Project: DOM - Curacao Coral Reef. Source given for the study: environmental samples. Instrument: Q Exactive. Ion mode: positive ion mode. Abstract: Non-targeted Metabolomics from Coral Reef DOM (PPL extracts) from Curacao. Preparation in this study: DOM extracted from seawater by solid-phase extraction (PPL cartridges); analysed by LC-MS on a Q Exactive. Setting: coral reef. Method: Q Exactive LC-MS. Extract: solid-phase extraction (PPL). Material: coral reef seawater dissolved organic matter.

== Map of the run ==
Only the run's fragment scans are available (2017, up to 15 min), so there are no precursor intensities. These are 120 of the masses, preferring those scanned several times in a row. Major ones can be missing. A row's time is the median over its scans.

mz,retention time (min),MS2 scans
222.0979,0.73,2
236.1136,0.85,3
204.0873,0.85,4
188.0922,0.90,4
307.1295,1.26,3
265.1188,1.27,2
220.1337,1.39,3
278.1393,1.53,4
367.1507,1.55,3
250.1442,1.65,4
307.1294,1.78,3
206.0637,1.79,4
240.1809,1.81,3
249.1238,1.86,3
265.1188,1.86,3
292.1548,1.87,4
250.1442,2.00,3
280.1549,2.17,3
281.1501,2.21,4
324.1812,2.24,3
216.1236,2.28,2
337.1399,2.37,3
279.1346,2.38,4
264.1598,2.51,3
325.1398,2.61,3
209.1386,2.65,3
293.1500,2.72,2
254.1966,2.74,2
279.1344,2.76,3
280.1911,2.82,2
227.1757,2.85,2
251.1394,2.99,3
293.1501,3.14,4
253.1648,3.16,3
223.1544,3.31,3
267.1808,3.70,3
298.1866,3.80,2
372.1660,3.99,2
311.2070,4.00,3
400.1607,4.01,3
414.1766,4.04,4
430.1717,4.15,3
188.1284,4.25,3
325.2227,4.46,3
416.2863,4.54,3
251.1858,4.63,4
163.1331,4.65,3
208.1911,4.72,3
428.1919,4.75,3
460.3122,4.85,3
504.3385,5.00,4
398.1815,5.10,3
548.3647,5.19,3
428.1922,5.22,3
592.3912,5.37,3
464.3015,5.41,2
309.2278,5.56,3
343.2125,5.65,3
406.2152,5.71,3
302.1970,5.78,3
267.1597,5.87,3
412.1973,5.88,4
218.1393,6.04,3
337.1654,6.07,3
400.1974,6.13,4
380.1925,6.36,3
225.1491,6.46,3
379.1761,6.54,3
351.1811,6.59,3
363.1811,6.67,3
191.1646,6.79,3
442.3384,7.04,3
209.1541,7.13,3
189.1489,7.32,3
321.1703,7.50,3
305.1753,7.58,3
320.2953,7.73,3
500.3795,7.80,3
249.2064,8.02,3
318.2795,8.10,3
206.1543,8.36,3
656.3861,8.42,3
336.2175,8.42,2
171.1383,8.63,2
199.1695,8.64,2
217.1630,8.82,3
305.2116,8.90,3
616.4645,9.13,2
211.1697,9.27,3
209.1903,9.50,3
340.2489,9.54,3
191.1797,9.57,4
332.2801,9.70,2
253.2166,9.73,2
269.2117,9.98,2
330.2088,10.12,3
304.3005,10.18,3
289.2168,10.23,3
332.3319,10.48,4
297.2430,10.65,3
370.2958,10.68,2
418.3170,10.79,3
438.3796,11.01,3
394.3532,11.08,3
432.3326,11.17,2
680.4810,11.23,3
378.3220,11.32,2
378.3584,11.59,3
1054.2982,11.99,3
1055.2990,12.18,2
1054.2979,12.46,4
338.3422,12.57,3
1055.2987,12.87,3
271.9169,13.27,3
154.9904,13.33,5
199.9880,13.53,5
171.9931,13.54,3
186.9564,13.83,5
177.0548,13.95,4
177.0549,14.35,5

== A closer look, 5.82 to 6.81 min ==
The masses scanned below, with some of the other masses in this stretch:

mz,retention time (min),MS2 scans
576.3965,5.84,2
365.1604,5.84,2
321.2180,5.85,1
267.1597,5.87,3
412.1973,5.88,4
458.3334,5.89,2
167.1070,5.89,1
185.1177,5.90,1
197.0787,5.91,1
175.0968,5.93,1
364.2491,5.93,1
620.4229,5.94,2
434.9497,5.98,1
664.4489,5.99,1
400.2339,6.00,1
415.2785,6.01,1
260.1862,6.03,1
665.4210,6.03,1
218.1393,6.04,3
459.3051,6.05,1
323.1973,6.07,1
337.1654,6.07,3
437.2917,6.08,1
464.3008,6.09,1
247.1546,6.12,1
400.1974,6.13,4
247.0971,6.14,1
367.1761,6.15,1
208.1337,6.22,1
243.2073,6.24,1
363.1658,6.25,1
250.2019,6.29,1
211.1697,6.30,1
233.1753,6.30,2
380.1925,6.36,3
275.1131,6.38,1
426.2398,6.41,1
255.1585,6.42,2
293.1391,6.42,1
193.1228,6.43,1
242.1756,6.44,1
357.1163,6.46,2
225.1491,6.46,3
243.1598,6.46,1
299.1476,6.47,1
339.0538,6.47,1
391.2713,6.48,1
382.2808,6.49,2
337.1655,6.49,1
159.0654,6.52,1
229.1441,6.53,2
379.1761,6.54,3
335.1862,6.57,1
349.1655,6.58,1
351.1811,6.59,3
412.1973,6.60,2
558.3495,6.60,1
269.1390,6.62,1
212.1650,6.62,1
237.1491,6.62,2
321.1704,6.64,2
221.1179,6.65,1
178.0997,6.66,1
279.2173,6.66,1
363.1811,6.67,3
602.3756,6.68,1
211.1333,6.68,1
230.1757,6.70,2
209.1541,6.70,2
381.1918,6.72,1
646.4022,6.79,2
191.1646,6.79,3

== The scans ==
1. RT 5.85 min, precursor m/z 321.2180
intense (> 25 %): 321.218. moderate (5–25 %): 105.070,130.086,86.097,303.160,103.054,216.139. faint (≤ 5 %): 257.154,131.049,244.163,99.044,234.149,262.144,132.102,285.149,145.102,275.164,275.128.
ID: Likely calcium adduct ion: CaC12H33N4O3+.

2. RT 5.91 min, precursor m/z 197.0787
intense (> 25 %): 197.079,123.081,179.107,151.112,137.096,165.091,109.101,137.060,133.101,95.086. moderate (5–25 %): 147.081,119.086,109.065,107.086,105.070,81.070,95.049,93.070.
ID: Likely formula C8H14O4 ([M+Na]+, ion C8H14NaO4+).
Annotated peaks:
m/z 197.079 C8H14NaO4+ precursor
m/z 137.060 C8H9O2+
m/z 123.081 C8H11O+
m/z 109.065 C7H9O+
m/z 105.070 C8H9+
m/z 95.086 C7H11+ (CH3NaO4 lost)
m/z 95.049 C6H7O+
m/z 93.070 C7H9+
m/z 81.070 C6H9+ (C2H5NaO4 lost)

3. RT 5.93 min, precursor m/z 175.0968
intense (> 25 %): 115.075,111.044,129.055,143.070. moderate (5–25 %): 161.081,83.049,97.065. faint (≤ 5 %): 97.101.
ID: Elutes with scan 2, and the two masses fit one molecule, C8H14O4, as [M+Na]+ there and [M+H]+ here. [M+H]+ of C8H14O4, probably Dimethyl adipate, COC(=O)CCCCC(=O)OC. Likely class: Fatty Acyls.
Candidates for C8H14O4 [M+H]+, with the chance of each:
75% Dimethyl adipate, COC(=O)CCCCC(=O)OC
25% none of these
Annotated peaks:
m/z 161.081 C7H13O4+ (CH2 lost)
m/z 143.070 C7H11O3+ (CH4O lost)
m/z 129.055 C6H9O3+ (C2H6O lost)
m/z 115.075 C6H11O2+ from *CCCCC(=O)OC
m/z 111.044 C6H7O2+
m/z 97.065 C6H9O+ (C2H6O3 lost)
m/z 83.049 C5H7O+ (C3H8O3 lost)

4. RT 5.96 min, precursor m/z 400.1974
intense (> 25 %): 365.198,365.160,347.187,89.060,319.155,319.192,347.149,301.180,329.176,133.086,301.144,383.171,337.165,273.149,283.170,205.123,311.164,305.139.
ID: Likely formula C19H26O8 ([M+NH4]+, ion C19H30NO8+).
Annotated peaks:
m/z 383.171 C19H27O8+ (NH3 lost)
m/z 365.160 C19H25O7+ (H2O + NH3 lost)
m/z 347.149 C19H23O6+ (2 H2O + NH3 lost)
m/z 337.165 C18H25O6+ (CH5NO2 lost)
m/z 319.155 C18H23O5+
m/z 305.139 C17H21O5+
m/z 301.144 C18H21O4+
m/z 273.149 C17H21O3+
m/z 205.123 C13H17O2+ (C6H13NO6 lost)
m/z 133.086 C6H13O3+
m/z 89.060 C4H9O2+

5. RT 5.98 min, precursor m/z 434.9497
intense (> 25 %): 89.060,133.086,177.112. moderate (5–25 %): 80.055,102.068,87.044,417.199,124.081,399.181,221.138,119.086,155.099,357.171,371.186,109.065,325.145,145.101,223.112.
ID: Small ions: 145.101 C11H13+, 133.086 C6H13O3+, 119.086 C9H11+, 109.065 C7H9O+, 89.060 C4H9O2+, 87.044 C4H7O2+. Often a marker: 133.086 (polyethylene glycol unit), 89.060 (polyethylene glycol unit); isomers are possible.

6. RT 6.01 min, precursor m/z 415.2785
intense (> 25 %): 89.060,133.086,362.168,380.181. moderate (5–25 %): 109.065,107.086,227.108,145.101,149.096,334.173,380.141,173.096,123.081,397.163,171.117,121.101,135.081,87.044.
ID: Small ions: 171.117 C13H15+, 149.096 C10H13O+, 145.101 C11H13+, 135.081 C9H11O+, 133.086 C6H13O3+, 123.081 C8H11O+, 121.101 C9H13+, 109.065 C7H9O+, 107.086 C8H11+, 89.060 C4H9O2+, 87.044 C4H7O2+. Often a marker: 133.086 (polyethylene glycol unit), 89.060 (polyethylene glycol unit); isomers are possible.

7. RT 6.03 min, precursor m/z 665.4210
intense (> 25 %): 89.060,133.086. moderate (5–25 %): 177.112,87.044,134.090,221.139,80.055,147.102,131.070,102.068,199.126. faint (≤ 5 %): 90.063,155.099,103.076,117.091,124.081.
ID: Small ions: 147.102 C7H15O3+, 133.086 C6H13O3+, 131.070 C6H11O3+, 89.060 C4H9O2+, 87.044 C4H7O2+. Often a marker: 133.086 (polyethylene glycol unit), 89.060 (polyethylene glycol unit); isomers are possible.

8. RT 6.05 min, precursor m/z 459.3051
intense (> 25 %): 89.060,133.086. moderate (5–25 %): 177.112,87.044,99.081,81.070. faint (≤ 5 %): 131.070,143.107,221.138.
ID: Small ions: 133.086 C6H13O3+, 99.081 C6H11O+, 89.060 C4H9O2+, 87.044 C4H7O2+, 81.070 C6H9+. Often a marker: 133.086 (polyethylene glycol unit), 89.060 (polyethylene glycol unit); isomers are possible.

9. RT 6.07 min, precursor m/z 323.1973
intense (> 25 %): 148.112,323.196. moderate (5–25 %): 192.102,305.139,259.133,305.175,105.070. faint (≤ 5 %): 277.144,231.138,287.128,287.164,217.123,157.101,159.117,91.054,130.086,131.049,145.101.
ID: Ranked ion formulas (unconfirmed): C17H27N2O4+ 0.41. Small ions: 148.112 C10H14N+, 105.070 C8H9+.

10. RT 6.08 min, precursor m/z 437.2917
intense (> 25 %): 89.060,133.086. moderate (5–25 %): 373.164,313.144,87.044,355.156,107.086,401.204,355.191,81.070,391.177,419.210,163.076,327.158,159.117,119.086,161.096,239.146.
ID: Ranked ion formulas (unconfirmed): C25H41O6+ 0.14. Small ions: 159.117 C12H15+, 133.086 C6H13O3+, 119.086 C9H11+, 107.086 C8H11+, 89.060 C4H9O2+, 87.044 C4H7O2+, 81.070 C6H9+. Often a marker: 133.086 (polyethylene glycol unit), 89.060 (polyethylene glycol unit); isomers are possible.

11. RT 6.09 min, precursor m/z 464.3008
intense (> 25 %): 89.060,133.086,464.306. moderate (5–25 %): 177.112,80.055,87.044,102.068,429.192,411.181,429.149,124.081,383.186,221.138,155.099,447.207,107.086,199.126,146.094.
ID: Ranked ion formulas (unconfirmed): C26H42NO6+ 0.80. Top candidate: [M+H]+ of C26H41NO6. If C26H42NO6+: fragments: 107.086 C8H11+, 87.044 C4H7O2+.

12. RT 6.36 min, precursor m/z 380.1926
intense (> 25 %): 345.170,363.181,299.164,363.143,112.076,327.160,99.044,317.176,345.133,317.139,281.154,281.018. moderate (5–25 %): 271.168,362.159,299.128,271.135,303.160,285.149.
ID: Composition C16H30NO9+; not identified further. This scan alone may not settle the call. Some main peaks are unassigned, so the spectrum may be mixed.

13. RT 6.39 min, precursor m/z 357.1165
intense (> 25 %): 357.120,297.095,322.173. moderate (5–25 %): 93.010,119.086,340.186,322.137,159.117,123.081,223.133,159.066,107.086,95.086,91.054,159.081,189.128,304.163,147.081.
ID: Mass differences fit C2H4O2 to 297.095. Small ions: 159.117 C12H15+, 159.066 C7H11O4+, 123.081 C8H11O+, 119.086 C9H11+, 107.086 C8H11+, 95.086 C7H11+, 91.054 C7H7+. Often a marker: 91.054 (benzyl or tropylium); isomers are possible.

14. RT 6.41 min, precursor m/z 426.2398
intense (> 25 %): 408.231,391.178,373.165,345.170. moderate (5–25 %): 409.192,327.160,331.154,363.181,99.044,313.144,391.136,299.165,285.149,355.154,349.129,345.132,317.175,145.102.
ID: Small ions: 145.102 C11H13+, 99.044 C5H7O2+.

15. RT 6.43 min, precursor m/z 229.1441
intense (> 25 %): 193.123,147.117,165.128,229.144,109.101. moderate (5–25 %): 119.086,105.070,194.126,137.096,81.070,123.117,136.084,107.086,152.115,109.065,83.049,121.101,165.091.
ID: Tentatively the lipid FA 12:2;O2 (C12H20O4, [M+H]+).
Annotated peaks:
m/z 229.144 C12H21O4+ precursor
m/z 193.123 C12H17O2+ (2 H2O lost)
m/z 165.128 C11H17O+ (CH2O2 + H2O lost)
m/z 165.091 C10H13O2+
m/z 147.117 C11H15+
m/z 137.096 C9H13O+ (C3H8O3 lost)
m/z 123.117 C9H15+ (C3H6O4 lost)
m/z 121.101 C9H13+ (C3H8O4 lost)
m/z 119.086 C9H11+
m/z 109.101 C8H13+ (C4H8O4 lost)
m/z 109.065 C7H9O+ (C5H12O3 lost)
m/z 107.086 C8H11+ (C4H10O4 lost)
m/z 105.070 C8H9+
m/z 83.049 C5H7O+ (C7H14O3 lost)
m/z 81.070 C6H9+ (C6H12O4 lost)

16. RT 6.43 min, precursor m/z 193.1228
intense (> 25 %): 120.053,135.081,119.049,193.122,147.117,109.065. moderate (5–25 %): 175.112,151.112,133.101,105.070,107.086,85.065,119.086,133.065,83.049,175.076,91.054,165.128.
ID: Composition C12H17O2+; not identified further. Possibly formed in the source.
Annotated peaks:
m/z 193.122 C12H17O2+ precursor
m/z 175.112 C12H15O+ (H2O lost)
m/z 165.128 C11H17O+ (CO lost)
m/z 151.112 C10H15O+ (C2H2O lost)
m/z 147.117 C11H15+ (CH2O2 lost)
m/z 135.081 C9H11O+ (C3H6O lost)
m/z 133.101 C10H13+ (C2H4O2 lost)
m/z 133.065 C9H9O+ (C3H8O lost)
m/z 119.086 C9H11+ (C3H6O2 lost)
m/z 119.049 C8H7O+ (C4H10O lost)
m/z 109.065 C7H9O+ (C5H8O lost)
m/z 107.086 C8H11+ (C4H6O2 lost)
m/z 105.070 C8H9+ (C4H8O2 lost)
m/z 91.054 C7H7+ (C5H10O2 lost)
m/z 85.065 C5H9O+ (C7H8O lost)
m/z 83.049 C5H7O+ (C7H10O lost)

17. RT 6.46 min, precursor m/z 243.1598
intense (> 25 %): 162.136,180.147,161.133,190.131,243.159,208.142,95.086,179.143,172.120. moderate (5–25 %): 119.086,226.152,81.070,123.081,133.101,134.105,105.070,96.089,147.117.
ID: Composition C13H23O4+; not identified further.

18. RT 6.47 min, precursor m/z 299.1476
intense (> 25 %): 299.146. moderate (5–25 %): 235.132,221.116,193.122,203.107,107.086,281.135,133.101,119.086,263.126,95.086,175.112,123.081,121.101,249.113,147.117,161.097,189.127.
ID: Likely formula C13H24O6 ([M+Na]+, ion C13H24NaO6+). Another ion of the same compound would help confirm this.
Annotated peaks:
m/z 299.146 C13H24NaO6+ precursor
m/z 221.116 C11H18NaO3+ (C2H6O3 lost)
m/z 203.107 C13H15O2+
m/z 193.122 C12H17O2+
m/z 175.112 C12H15O+
m/z 161.097 C11H13O+
m/z 147.117 C11H15+
m/z 133.101 C10H13+
m/z 123.081 C8H11O+
m/z 121.101 C9H13+
m/z 119.086 C9H11+
m/z 107.086 C8H11+
m/z 95.086 C7H11+

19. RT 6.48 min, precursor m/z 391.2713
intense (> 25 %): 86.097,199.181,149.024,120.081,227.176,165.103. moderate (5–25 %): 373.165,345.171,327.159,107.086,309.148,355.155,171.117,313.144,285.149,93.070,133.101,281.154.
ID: Ranked ion formulas (unconfirmed): C21H35N4O3+ 0.36. Small ions: 171.117 C13H15+, 165.103 C9H13N2O+, 133.101 C10H13+, 120.081 C8H10N+, 107.086 C8H11+, 93.070 C7H9+, 86.097 C5H12N+. Often a marker: 120.081 (phenylalanine immonium), 86.097 (leucine or isoleucine immonium); isomers are possible.

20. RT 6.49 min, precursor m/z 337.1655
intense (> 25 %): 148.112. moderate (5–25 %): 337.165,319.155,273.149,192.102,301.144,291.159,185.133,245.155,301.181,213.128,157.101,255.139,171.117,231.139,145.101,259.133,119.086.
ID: Likely formula C18H24O6 ([M+H]+, ion C18H25O6+). Some main peaks are unassigned, so the spectrum may be mixed.

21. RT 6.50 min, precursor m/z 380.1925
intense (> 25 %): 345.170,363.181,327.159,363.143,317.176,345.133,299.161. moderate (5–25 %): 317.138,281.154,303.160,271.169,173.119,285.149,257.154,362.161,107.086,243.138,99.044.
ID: Small ions: 107.086 C8H11+, 99.044 C5H7O2+.

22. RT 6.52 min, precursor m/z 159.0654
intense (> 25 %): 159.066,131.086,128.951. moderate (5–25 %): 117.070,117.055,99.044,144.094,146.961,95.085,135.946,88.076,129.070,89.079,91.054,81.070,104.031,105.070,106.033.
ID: Likely formula C7H10O4 ([M+H]+, ion C7H11O4+).

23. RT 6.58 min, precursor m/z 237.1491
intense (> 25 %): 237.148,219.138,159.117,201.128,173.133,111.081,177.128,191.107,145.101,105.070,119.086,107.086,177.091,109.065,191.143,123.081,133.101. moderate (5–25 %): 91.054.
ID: Likely formula C14H20O3 ([M+H]+, ion C14H21O3+). This scan alone may not settle the call.
Annotated peaks:
m/z 237.148 C14H21O3+ precursor
m/z 219.138 C14H19O2+ (H2O lost)
m/z 201.128 C14H17O+ (2 H2O lost)
m/z 191.143 C13H19O+ (CH2O2 lost)
m/z 191.107 C12H15O2+ (C2H6O lost)
m/z 177.128 C12H17O+ (C2H4O2 lost)
m/z 177.091 C11H13O2+ (C3H8O lost)
m/z 173.133 C13H17+ (CH2O2 + H2O lost)
m/z 159.117 C12H15+ (C2H6O3 lost)
m/z 145.101 C11H13+ (C3H8O3 lost)
m/z 133.101 C10H13+ (C4H8O3 lost)
m/z 123.081 C8H11O+ (C6H10O2 lost)
m/z 119.086 C9H11+ (C5H10O3 lost)
m/z 111.081 C7H11O+ (C7H10O2 lost)
m/z 109.065 C7H9O+ (C7H12O2 lost)
m/z 107.086 C8H11+ (C6H10O3 lost)
m/z 105.070 C8H9+ (C6H12O3 lost)
m/z 91.054 C7H7+ (C7H14O3 lost)

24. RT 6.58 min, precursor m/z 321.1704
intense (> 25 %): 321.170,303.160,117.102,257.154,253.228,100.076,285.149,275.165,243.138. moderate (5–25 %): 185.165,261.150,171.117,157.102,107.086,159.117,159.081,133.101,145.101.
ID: Likely formula C18H24O5 ([M+H]+, ion C18H25O5+).
Annotated peaks:
m/z 321.170 C18H25O5+ precursor
m/z 303.160 C18H23O4+ (H2O lost)
m/z 285.149 C18H21O3+ (2 H2O lost)
m/z 275.165 C17H23O3+ (CH2O2 lost)
m/z 261.150 C16H21O3+ (C2H4O2 lost)
m/z 257.154 C17H21O2+ (CH2O2 + H2O lost)
m/z 243.138 C16H19O2+ (C2H6O3 lost)
m/z 171.117 C13H15+ (C5H10O5 lost)
m/z 159.117 C12H15+ (C6H10O5 lost)
m/z 159.081 C11H11O+ (C7H14O4 lost)
m/z 157.102 C12H13+ (C6H12O5 lost)
m/z 145.101 C11H13+ (C7H12O5 lost)
m/z 133.101 C10H13+ (C8H12O5 lost)
m/z 107.086 C8H11+

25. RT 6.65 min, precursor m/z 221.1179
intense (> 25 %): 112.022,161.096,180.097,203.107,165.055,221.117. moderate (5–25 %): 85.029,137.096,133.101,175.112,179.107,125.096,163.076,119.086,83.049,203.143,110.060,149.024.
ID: Composition C13H17O3+; not identified further.
Candidates for C13H16O3 [M+H]+, with the chance of each:
10% CC(=O)C=CC12OC1(C)C=CC(=O)C2(C)C
90% none of these
Annotated peaks:
m/z 221.117 C13H17O3+ precursor
m/z 203.107 C13H15O2+ (H2O lost)
m/z 179.107 C11H15O2+ (C2H2O lost)
m/z 175.112 C12H15O+ (CH2O2 lost)
m/z 165.055 C9H9O3+ (C4H8 lost)
m/z 163.076 C10H11O2+ (C3H6O lost)
m/z 161.096 C11H13O+ (C2H4O2 lost)
m/z 149.024 C8H5O3+ (C5H12 lost)
m/z 137.096 C9H13O+ (C4H4O2 lost)
m/z 133.101 C10H13+ (C3H4O3 lost)
m/z 125.096 C8H13O+ (C5H4O2 lost)
m/z 119.086 C9H11+ (C4H6O3 lost)
m/z 85.029 C4H5O2+ (C9H12O lost)
m/z 83.049 C5H7O+ (C8H10O2 lost)

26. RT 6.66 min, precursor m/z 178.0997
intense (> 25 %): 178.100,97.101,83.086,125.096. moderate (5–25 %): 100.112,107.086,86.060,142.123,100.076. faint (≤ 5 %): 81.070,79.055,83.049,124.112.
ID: [M+H]+ of C8H16ClNO; best candidate, uncertain: 8-chlorooctanamide, NC(=O)CCCCCCCCl. Likely class: Fatty Acyls.
Candidates for C8H16ClNO [M+H]+, with the chance of each:
64% 8-chlorooctanamide, NC(=O)CCCCCCCCl
36% none of these
Annotated peaks:
m/z 178.100 C8H17ClNO+ precursor
m/z 142.123 C8H16NO+ (HCl lost)
m/z 100.112 C6H14N+ (C2H3ClO lost)
m/z 100.076 C5H10NO+ (C3H7Cl lost)
m/z 97.101 C7H13+ (CH4ClNO lost)
m/z 86.060 C4H8NO+ (C4H9Cl lost)
m/z 83.086 C6H11+ (C2H6ClNO lost)
m/z 81.070 C6H9+
m/z 79.055 C6H7+

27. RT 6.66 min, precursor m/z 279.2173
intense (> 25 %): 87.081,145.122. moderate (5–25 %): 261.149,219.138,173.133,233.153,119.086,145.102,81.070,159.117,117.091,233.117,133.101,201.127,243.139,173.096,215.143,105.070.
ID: [M+H]+ of C14H30O5; a weak lead is CCOCC(C)OCC(C)OCC(C)OCC(C)O or something close to it. Likely class: Organooxygen compounds.
Candidates for C14H30O5 [M+H]+, with the chance of each:
37% CCOCC(C)OCC(C)OCC(C)OCC(C)O
11% 2-[2-[2-(2-ethoxypropoxy)propoxy]propoxy]propan-1-ol, CCOC(C)COC(C)COC(C)COC(C)CO
52% none of these
Annotated peaks:
m/z 145.122 C8H17O2+ (C6H14O3 lost)
m/z 145.102 C11H13+
m/z 133.101 C10H13+
m/z 119.086 C9H11+
m/z 117.091 C6H13O2+ (C8H18O3 lost)
m/z 105.070 C8H9+
m/z 87.081 C5H11O+ (C9H20O4 lost)
m/z 81.070 C6H9+

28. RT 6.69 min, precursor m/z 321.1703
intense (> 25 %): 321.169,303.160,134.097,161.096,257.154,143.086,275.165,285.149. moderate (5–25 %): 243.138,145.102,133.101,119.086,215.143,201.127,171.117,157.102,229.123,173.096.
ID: Likely formula C18H24O5 ([M+H]+, ion C18H25O5+).
Annotated peaks:
m/z 321.169 C18H25O5+ precursor
m/z 303.160 C18H23O4+ (H2O lost)
m/z 285.149 C18H21O3+ (2 H2O lost)
m/z 275.165 C17H23O3+ (CH2O2 lost)
m/z 257.154 C17H21O2+ (CH2O2 + H2O lost)
m/z 243.138 C16H19O2+ (C2H6O3 lost)
m/z 229.123 C15H17O2+ (C3H8O3 lost)
m/z 215.143 C15H19O+ (C3H6O4 lost)
m/z 201.127 C14H17O+ (C4H8O4 lost)
m/z 173.096 C12H13O+ (C6H12O4 lost)
m/z 171.117 C13H15+ (C5H10O5 lost)
m/z 161.096 C11H13O+ (C7H12O4 lost)
m/z 157.102 C12H13+ (C6H12O5 lost)
m/z 145.102 C11H13+ (C7H12O5 lost)
m/z 143.086 C11H11+ (C7H14O5 lost)
m/z 133.101 C10H13+ (C8H12O5 lost)
m/z 119.086 C9H11+

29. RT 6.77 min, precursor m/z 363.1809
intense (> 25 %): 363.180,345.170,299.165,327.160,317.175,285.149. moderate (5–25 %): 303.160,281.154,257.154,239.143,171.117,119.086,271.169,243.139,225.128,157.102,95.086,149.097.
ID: Composition C20H27O6+; not identified further.
Annotated peaks:
m/z 363.180 C20H27O6+ precursor
m/z 345.170 C20H25O5+ (H2O lost)
m/z 327.160 C20H23O4+ (2 H2O lost)
m/z 317.175 C19H25O4+ (CH2O2 lost)
m/z 303.160 C18H23O4+ (C2H4O2 lost)
m/z 299.165 C19H23O3+ (CH2O2 + H2O lost)
m/z 285.149 C18H21O3+ (C2H6O3 lost)
m/z 281.154 C19H21O2+
m/z 271.169 C18H23O2+ (C2H4O4 lost)
m/z 257.154 C17H21O2+ (C3H6O4 lost)
m/z 239.143 C17H19O+ (C3H8O5 lost)
m/z 225.128 C16H17O+ (C4H10O5 lost)
m/z 171.117 C13H15+ (C7H12O6 lost)
m/z 157.102 C12H13+
m/z 149.097 C10H13O+
m/z 119.086 C9H11+
m/z 95.086 C7H11+

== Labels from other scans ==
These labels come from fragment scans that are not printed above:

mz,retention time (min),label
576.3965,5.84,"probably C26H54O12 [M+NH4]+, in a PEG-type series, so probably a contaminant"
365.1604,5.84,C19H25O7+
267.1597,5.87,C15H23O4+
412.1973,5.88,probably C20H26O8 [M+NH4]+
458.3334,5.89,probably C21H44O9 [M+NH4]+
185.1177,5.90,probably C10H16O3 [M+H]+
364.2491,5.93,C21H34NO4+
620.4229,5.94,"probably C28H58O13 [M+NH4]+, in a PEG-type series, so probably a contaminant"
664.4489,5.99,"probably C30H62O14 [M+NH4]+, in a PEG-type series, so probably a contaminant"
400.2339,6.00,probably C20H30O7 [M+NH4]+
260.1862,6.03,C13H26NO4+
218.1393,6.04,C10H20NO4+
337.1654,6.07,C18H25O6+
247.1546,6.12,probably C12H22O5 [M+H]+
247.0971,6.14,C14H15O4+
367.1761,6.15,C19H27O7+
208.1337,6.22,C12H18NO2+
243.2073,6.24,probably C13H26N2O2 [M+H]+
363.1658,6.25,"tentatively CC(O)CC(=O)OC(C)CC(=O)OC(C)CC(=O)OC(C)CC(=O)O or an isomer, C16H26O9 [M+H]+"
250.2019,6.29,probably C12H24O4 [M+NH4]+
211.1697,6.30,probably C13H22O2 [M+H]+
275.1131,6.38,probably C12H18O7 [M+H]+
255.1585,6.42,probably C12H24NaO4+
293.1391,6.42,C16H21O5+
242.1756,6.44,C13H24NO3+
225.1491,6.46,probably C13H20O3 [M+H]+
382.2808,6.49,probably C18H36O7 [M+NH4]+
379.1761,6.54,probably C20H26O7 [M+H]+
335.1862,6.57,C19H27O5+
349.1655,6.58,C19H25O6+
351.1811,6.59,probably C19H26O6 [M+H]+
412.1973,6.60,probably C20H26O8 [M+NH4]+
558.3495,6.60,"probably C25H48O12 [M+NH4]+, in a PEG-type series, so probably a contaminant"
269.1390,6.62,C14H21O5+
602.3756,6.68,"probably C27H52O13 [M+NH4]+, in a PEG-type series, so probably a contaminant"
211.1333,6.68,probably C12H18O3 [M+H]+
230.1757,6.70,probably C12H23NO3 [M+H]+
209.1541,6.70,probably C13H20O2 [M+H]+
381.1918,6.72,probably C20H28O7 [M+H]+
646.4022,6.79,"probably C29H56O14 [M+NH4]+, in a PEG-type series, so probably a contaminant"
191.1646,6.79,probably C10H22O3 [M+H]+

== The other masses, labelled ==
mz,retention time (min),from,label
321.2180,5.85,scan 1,probably a calcium adduct ion
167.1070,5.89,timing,probably [M+H-H2O]+ of the molecule that gives 185.1177 (C10H16O3)
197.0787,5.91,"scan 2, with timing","probably [M+Na]+ of the molecule that gives 175.0968 (likely Dimethyl adipate), usually a lab contaminant"
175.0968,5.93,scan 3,"likely Dimethyl adipate, C8H14O4 [M+H]+, usually a lab contaminant"
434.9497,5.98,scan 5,not assigned
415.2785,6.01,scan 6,not assigned
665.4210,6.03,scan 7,not assigned
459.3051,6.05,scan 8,not assigned
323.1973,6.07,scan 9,not assigned
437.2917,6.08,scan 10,not assigned
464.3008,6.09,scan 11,not assigned
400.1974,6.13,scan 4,probably C19H26O8 [M+NH4]+
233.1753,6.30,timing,probably [M+H]+ of the molecule that gives 250.2019 (C12H24O4)
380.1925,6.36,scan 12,probably C16H30NO9+ (the spectrum may be mixed)
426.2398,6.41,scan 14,not assigned
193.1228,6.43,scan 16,C12H17O2+
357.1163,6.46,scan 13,not assigned
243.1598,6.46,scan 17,probably C13H23O4+
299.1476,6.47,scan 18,probably C13H24O6 [M+Na]+
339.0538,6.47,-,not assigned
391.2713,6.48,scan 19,not assigned
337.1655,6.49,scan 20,probably C18H24O6 [M+H]+ (the spectrum may be mixed)
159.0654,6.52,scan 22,probably C7H10O4 [M+H]+
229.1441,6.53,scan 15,"tentatively FA 12:2;O2, C12H20O4 [M+H]+"
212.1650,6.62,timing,probably [M+H-H2O]+ of the molecule that gives 230.1757 (C12H23NO3)
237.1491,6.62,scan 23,probably C14H20O3 [M+H]+
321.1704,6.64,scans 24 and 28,probably C18H24O5 [M+H]+
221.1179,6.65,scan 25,C13H17O3+
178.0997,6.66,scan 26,"tentatively 8-chlorooctanamide, C8H16ClNO [M+H]+"
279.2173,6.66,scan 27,"tentatively CCOCC(C)OCC(C)OCC(C)OCC(C)O or an isomer, C14H30O5 [M+H]+, usually a lab contaminant"
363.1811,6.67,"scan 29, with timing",probably [M+H-H2O]+ of the molecule that gives 381.1918 (C20H28O7)

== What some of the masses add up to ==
- At 5.90 min, 2 masses probably come from one molecule, C10H16O3: 185.1177 [M+H]+ and 167.1070 [M+H-H2O]+.
- At 5.93 min, 2 masses probably come from one molecule, likely Dimethyl adipate (C8H14O4), usually a lab contaminant: 175.0968 [M+H]+ and 197.0787 [M+Na]+.
- At 6.29 min, 2 masses probably come from one molecule, C12H24O4: 250.2019 [M+NH4]+ and 233.1753 [M+H]+.
- At 6.70 min, 2 masses probably come from one molecule, C12H23NO3: 230.1757 [M+H]+ and 212.1650 [M+H-H2O]+.
- At 6.72 min, 2 masses probably come from one molecule, C20H28O7: 381.1918 [M+H]+ and 363.1811 [M+H-H2O]+.